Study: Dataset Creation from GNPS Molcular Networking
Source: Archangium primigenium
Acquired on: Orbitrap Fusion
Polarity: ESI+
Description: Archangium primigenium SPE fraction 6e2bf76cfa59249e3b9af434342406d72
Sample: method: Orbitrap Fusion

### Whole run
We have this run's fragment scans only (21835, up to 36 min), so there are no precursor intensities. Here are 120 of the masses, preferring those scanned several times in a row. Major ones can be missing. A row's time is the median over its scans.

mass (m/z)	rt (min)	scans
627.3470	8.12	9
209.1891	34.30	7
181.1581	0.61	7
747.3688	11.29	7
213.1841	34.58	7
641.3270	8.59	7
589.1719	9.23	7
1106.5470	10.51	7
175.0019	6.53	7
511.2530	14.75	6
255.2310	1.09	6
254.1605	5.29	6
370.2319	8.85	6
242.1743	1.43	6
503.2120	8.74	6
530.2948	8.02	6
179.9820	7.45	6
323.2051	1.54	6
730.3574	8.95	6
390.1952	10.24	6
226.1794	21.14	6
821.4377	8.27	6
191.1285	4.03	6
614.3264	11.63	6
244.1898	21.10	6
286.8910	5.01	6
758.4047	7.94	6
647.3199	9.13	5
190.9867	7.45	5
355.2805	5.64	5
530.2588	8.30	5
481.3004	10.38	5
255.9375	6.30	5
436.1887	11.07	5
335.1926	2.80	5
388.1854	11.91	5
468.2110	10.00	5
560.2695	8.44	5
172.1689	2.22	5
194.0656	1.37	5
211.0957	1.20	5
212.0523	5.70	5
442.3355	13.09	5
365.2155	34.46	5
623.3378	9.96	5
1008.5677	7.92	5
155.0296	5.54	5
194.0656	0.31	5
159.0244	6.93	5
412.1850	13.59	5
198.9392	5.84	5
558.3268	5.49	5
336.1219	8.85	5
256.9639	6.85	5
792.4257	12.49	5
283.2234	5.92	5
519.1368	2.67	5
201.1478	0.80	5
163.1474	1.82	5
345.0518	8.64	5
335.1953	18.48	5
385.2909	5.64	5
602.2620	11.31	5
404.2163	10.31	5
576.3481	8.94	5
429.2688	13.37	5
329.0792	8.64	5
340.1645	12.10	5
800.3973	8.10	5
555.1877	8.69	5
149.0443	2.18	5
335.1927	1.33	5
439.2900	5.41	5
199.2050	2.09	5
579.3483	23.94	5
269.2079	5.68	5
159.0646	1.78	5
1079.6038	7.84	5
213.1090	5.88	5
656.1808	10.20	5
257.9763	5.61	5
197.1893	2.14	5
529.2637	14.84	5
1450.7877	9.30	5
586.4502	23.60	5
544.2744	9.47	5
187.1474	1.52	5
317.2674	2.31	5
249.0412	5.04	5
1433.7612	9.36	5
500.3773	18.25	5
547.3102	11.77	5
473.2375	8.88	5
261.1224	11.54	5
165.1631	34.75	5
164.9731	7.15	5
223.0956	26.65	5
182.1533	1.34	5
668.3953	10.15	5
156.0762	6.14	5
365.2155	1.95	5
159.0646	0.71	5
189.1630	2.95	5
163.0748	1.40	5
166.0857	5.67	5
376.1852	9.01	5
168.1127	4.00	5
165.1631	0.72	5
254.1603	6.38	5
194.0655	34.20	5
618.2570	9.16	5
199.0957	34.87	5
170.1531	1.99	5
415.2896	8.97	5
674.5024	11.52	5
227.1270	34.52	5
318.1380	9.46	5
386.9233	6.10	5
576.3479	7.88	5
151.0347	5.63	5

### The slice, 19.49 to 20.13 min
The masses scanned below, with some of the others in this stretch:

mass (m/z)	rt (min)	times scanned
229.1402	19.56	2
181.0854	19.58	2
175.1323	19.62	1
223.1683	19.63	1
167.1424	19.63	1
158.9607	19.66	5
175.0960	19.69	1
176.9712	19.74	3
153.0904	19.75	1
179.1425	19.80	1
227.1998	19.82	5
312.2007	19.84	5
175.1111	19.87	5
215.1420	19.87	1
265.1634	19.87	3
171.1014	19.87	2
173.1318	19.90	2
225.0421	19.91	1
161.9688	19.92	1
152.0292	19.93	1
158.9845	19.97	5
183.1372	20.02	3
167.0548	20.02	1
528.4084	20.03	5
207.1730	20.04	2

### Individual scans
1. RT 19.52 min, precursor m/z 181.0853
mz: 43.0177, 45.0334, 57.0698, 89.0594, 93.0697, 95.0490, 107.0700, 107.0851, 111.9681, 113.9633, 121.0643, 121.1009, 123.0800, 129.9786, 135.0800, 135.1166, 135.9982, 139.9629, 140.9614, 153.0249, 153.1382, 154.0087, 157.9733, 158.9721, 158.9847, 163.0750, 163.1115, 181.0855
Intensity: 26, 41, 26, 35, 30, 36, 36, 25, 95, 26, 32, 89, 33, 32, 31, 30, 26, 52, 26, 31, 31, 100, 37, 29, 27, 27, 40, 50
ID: Losses from the precursor: H2O to 163.0750, CH2O2 to 135.0800, C2H4O2 to 121.0643, C2H2O3 to 107.0851. Ion C10H13O3+, likely [M+H]+ of C10H12O3; structure open.

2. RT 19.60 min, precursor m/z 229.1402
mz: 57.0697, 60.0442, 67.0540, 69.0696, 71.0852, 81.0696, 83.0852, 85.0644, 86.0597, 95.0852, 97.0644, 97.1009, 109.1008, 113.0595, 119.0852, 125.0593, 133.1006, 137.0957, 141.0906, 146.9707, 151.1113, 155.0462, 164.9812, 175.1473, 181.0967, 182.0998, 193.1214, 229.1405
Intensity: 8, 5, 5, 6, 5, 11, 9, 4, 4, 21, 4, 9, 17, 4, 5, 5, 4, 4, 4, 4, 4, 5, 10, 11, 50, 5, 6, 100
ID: Ion C10H22NaO4+, likely [M+Na]+ of C10H22O4; structure open. Class: Organooxygen compounds. Another ion of the same compound would help confirm this.

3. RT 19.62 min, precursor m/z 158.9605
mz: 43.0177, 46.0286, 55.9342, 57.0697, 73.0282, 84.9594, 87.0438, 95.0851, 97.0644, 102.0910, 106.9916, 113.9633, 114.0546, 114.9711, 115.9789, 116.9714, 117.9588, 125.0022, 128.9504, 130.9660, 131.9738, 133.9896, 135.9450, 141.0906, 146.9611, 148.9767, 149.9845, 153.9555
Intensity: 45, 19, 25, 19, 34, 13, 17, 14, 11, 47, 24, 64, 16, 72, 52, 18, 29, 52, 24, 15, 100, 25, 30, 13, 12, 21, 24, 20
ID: Likely iron adduct ion: FeC3H5NO3+.

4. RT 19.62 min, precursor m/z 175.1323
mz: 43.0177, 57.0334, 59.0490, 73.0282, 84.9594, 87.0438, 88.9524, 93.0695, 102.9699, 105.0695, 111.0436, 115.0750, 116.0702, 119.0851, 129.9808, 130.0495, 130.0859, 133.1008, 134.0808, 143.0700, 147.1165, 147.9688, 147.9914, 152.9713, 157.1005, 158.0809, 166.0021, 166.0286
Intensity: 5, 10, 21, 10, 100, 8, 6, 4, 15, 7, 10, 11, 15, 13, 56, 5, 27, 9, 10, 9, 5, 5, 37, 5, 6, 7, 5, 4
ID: Ion C9H19O3+, likely [M+H]+ of C9H18O3; structure open. Much of the strong signal is not assigned to this ion.

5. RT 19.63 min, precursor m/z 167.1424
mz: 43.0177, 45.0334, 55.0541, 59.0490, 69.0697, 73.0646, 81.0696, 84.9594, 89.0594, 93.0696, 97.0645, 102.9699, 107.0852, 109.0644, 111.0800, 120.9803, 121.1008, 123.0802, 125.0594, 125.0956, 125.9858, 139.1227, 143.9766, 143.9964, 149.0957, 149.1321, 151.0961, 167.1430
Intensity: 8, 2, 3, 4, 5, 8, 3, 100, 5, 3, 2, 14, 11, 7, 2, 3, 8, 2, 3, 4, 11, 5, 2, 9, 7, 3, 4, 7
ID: Fragments: 121.1008 C9H13+, 107.0852 C8H11+. Ion C11H19O+, likely [M+H]+ of C11H18O; structure open. Much of the strong signal is not assigned to this ion.

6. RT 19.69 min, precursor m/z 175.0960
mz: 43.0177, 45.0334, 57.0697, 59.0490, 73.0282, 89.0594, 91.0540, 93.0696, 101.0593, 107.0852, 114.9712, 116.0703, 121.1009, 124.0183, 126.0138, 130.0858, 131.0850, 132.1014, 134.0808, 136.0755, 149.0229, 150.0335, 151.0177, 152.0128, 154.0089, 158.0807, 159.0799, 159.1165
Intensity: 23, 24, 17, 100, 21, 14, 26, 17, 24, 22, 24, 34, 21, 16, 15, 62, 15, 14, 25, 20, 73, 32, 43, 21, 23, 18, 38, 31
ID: Ion C8H15O4+, likely [M+H]+ of C8H14O4; structure open. Much of the strong signal is not assigned to this ion.

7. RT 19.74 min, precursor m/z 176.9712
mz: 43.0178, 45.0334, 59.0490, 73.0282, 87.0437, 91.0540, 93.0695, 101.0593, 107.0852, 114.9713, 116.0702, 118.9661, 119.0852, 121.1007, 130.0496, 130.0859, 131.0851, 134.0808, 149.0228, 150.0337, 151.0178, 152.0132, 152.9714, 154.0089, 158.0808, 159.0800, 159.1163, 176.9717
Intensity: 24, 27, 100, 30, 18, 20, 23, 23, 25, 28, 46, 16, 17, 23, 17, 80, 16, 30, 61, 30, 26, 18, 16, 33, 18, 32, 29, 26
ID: Not annotated.

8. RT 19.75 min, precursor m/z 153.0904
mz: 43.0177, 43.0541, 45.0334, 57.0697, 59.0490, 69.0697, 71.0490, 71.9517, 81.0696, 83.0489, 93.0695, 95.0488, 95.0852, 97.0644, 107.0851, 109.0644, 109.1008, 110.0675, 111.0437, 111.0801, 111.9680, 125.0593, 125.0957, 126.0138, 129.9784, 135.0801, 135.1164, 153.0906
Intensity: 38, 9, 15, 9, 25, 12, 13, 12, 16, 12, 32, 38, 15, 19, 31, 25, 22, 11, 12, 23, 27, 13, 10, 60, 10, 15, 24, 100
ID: Losses from the precursor: C2H2O to 111.0801, CO2 to 109.1008, CH2O2 to 107.0851, C2H4O2 to 93.0695. Ion C9H13O2+, likely [M+H]+ of C9H12O2; structure open.

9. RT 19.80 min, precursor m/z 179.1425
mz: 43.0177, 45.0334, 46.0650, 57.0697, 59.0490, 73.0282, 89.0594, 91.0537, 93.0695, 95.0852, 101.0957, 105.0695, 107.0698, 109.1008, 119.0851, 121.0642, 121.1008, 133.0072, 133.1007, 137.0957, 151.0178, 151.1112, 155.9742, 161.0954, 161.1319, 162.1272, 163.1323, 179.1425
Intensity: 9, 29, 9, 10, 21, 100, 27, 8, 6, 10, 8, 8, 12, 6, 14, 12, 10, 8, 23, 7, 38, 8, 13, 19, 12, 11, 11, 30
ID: Losses from the precursor: H2O to 161.1319, C2H6O to 133.1007. Composition C12H19O+; not identified further. Another ion of the same compound would help confirm this.

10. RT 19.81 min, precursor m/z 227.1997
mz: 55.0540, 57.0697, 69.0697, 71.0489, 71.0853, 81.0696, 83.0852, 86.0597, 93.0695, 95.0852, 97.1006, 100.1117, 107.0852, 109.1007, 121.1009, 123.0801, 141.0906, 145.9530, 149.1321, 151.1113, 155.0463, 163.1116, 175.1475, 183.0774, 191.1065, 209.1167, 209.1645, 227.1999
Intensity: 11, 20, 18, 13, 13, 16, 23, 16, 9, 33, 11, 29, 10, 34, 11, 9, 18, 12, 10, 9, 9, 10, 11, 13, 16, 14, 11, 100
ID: Ion C14H27O2+, likely [M+H]+ of C14H26O2; structure open.

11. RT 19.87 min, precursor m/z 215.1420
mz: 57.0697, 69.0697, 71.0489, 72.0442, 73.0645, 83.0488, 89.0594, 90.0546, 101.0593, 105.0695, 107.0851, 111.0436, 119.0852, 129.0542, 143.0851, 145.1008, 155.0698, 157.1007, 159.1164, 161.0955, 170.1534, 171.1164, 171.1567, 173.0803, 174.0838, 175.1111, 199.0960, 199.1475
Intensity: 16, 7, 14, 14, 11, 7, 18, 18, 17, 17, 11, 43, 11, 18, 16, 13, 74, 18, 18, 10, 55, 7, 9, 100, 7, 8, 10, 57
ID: Small ions: 159.1164 C12H15+, 157.1007 C12H13+, 143.0851 C11H11+, 105.0695 C8H9+, 57.0697 C4H9+.

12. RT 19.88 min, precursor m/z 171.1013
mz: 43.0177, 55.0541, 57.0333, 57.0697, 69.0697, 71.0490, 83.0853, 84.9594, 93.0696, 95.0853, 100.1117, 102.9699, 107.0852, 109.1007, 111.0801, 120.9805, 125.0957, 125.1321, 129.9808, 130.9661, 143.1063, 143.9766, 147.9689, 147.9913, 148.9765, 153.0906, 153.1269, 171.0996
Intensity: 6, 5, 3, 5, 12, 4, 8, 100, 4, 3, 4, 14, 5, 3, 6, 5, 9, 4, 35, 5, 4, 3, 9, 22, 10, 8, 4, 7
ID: Ion formula probably C9H15O3+. This spectrum alone may not be enough to confirm it. Much of the strong signal is not assigned to this ion.

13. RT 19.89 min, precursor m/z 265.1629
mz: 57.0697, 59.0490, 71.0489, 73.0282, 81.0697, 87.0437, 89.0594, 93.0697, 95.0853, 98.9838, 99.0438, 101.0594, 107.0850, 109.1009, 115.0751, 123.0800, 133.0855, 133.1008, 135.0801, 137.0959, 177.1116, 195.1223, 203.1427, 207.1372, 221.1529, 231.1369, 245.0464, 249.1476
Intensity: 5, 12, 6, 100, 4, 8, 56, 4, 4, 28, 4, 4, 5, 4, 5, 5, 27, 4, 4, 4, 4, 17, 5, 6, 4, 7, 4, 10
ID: Ion C12H25O6+, likely [M+H]+ of C12H24O6; structure open.

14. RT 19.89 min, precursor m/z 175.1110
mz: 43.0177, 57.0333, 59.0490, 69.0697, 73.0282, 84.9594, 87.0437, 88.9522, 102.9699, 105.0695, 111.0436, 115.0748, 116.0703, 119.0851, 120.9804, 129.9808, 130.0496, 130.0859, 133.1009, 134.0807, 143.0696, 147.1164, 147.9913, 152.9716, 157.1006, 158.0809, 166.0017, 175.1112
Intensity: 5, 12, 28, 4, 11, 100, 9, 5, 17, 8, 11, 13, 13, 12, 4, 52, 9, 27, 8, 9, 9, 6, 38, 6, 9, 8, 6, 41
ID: Ion formula probably C12H15O+. May be an in-source fragment. Much of the strong signal is not assigned to this ion.

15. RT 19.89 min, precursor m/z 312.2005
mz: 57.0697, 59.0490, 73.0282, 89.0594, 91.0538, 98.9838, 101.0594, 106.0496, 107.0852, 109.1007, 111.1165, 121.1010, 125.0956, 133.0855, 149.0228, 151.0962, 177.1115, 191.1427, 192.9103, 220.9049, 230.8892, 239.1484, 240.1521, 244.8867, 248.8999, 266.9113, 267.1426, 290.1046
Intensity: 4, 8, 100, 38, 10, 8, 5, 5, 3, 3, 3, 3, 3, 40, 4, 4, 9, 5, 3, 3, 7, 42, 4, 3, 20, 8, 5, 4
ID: Ion C13H30NO7+, likely [M+NH4]+ of C13H26O7; structure open. A better scan would help confirm this.

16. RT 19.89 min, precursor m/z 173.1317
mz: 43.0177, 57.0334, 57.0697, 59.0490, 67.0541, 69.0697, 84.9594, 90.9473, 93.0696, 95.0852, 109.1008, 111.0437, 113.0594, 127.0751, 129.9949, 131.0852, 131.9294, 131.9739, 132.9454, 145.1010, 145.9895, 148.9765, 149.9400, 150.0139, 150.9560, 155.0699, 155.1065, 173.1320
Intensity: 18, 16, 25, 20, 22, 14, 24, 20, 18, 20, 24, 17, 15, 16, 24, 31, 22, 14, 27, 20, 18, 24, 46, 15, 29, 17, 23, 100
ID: Losses from the precursor: C2H4 to 145.1010, C3H6 to 131.0852, C6H6 to 95.0852. Ion formula probably C13H17+. Another ion of the same compound would help confirm this.

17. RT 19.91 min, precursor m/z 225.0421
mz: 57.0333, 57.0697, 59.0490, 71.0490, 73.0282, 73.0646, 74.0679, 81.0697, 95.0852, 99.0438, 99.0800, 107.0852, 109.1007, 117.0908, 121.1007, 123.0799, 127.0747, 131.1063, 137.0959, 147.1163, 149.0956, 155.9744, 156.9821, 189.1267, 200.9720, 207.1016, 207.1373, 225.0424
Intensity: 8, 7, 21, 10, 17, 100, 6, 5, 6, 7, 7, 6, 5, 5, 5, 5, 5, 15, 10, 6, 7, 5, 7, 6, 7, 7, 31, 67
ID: Small ions: 73.0646 C4H9O+, 73.0282 C3H5O2+, 71.0490 C4H7O+, 59.0490 C3H7O+, 57.0333 C3H5O+.

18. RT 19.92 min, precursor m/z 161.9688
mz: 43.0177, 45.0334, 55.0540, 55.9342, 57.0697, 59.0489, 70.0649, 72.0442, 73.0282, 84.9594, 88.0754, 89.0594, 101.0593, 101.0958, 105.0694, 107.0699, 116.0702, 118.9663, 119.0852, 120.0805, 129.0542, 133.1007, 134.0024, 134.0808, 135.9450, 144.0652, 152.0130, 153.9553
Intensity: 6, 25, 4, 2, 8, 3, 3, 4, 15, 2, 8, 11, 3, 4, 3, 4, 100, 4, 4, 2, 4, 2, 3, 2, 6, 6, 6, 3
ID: Unassigned.

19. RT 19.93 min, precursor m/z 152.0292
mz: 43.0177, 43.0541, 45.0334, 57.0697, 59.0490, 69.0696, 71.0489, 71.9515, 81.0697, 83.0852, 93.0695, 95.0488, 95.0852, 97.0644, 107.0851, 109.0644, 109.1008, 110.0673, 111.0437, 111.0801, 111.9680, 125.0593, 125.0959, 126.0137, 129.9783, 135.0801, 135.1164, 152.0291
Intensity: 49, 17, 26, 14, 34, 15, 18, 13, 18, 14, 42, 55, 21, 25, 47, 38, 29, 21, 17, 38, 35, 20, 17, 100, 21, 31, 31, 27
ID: No confident match or formula.

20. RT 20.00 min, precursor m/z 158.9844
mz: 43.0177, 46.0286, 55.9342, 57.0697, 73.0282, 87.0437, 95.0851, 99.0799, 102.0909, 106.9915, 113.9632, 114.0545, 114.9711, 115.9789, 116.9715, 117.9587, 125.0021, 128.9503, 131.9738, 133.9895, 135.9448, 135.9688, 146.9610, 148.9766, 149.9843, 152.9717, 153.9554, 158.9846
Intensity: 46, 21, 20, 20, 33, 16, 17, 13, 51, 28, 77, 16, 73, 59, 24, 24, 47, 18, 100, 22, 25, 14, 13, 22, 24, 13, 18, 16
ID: Likely iron adduct ion: FeC3H7N2O2+.

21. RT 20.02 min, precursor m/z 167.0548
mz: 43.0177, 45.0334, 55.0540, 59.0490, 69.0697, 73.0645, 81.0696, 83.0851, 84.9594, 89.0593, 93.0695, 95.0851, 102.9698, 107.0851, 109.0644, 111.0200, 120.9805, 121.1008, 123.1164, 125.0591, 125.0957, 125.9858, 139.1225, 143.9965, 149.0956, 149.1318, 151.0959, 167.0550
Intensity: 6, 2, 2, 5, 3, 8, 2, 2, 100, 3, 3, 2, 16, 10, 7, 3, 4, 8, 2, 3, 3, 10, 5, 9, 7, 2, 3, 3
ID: Small ions: 43.0177 C2H3O+.

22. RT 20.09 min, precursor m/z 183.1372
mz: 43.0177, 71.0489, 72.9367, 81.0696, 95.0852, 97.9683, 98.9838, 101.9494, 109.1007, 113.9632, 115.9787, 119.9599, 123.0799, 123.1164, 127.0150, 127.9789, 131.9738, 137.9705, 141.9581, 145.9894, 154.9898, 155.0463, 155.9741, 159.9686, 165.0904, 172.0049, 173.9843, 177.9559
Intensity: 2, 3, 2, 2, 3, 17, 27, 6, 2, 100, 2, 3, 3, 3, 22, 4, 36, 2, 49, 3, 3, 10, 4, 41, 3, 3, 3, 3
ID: Ion C11H19O2+, likely [M+H]+ of C11H18O2; structure open. Much of the strong signal is not assigned to this ion.

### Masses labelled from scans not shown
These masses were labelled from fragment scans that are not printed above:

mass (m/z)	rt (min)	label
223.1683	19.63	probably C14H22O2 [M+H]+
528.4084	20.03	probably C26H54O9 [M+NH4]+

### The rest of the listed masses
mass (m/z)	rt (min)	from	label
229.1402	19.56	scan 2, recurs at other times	probably C10H22O4 [M+Na]+ (perhaps background, or a peak's tail)
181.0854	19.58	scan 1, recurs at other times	probably C10H12O3 [M+H]+ (perhaps background, or a peak's tail)
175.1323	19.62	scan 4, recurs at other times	probably C9H18O3 [M+H]+ (the spectrum may be mixed) (perhaps background, or a peak's tail)
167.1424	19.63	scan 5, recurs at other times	probably C11H18O [M+H]+ (the spectrum may be mixed) (perhaps background, or a peak's tail)
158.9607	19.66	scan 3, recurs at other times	probably an iron adduct ion (perhaps background, or a peak's tail)
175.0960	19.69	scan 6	probably C8H14O4 [M+H]+ (the spectrum may be mixed)
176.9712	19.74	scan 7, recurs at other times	unknown (perhaps background, or a peak's tail)
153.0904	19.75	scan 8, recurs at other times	probably C9H12O2 [M+H]+ (perhaps background, or a peak's tail)
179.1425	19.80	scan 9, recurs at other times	probably C12H19O+ (perhaps background, or a peak's tail)
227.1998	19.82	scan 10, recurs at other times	probably C14H26O2 [M+H]+ (perhaps background, or a peak's tail)
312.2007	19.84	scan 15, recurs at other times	probably C13H26O7 [M+NH4]+ (perhaps background, or a peak's tail)
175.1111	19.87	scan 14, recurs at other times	tentatively C12H15O+ (the spectrum may be mixed) (perhaps background, or a peak's tail)
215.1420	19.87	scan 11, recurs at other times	unknown (perhaps background, or a peak's tail)
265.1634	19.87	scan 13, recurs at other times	probably C12H24O6 [M+H]+ (perhaps background, or a peak's tail)
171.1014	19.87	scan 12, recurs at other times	tentatively C9H15O3+ (the spectrum may be mixed) (perhaps background, or a peak's tail)
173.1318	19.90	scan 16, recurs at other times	tentatively C13H17+ (perhaps background, or a peak's tail)
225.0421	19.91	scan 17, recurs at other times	unknown (perhaps background, or a peak's tail)
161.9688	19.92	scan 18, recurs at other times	unknown (perhaps background, or a peak's tail)
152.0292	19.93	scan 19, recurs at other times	unknown (perhaps background, or a peak's tail)
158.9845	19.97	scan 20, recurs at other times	probably an iron adduct ion (perhaps background, or a peak's tail)
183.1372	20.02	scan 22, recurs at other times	probably C11H18O2 [M+H]+ (the spectrum may be mixed) (perhaps background, or a peak's tail)
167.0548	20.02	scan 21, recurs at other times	unknown (perhaps background, or a peak's tail)
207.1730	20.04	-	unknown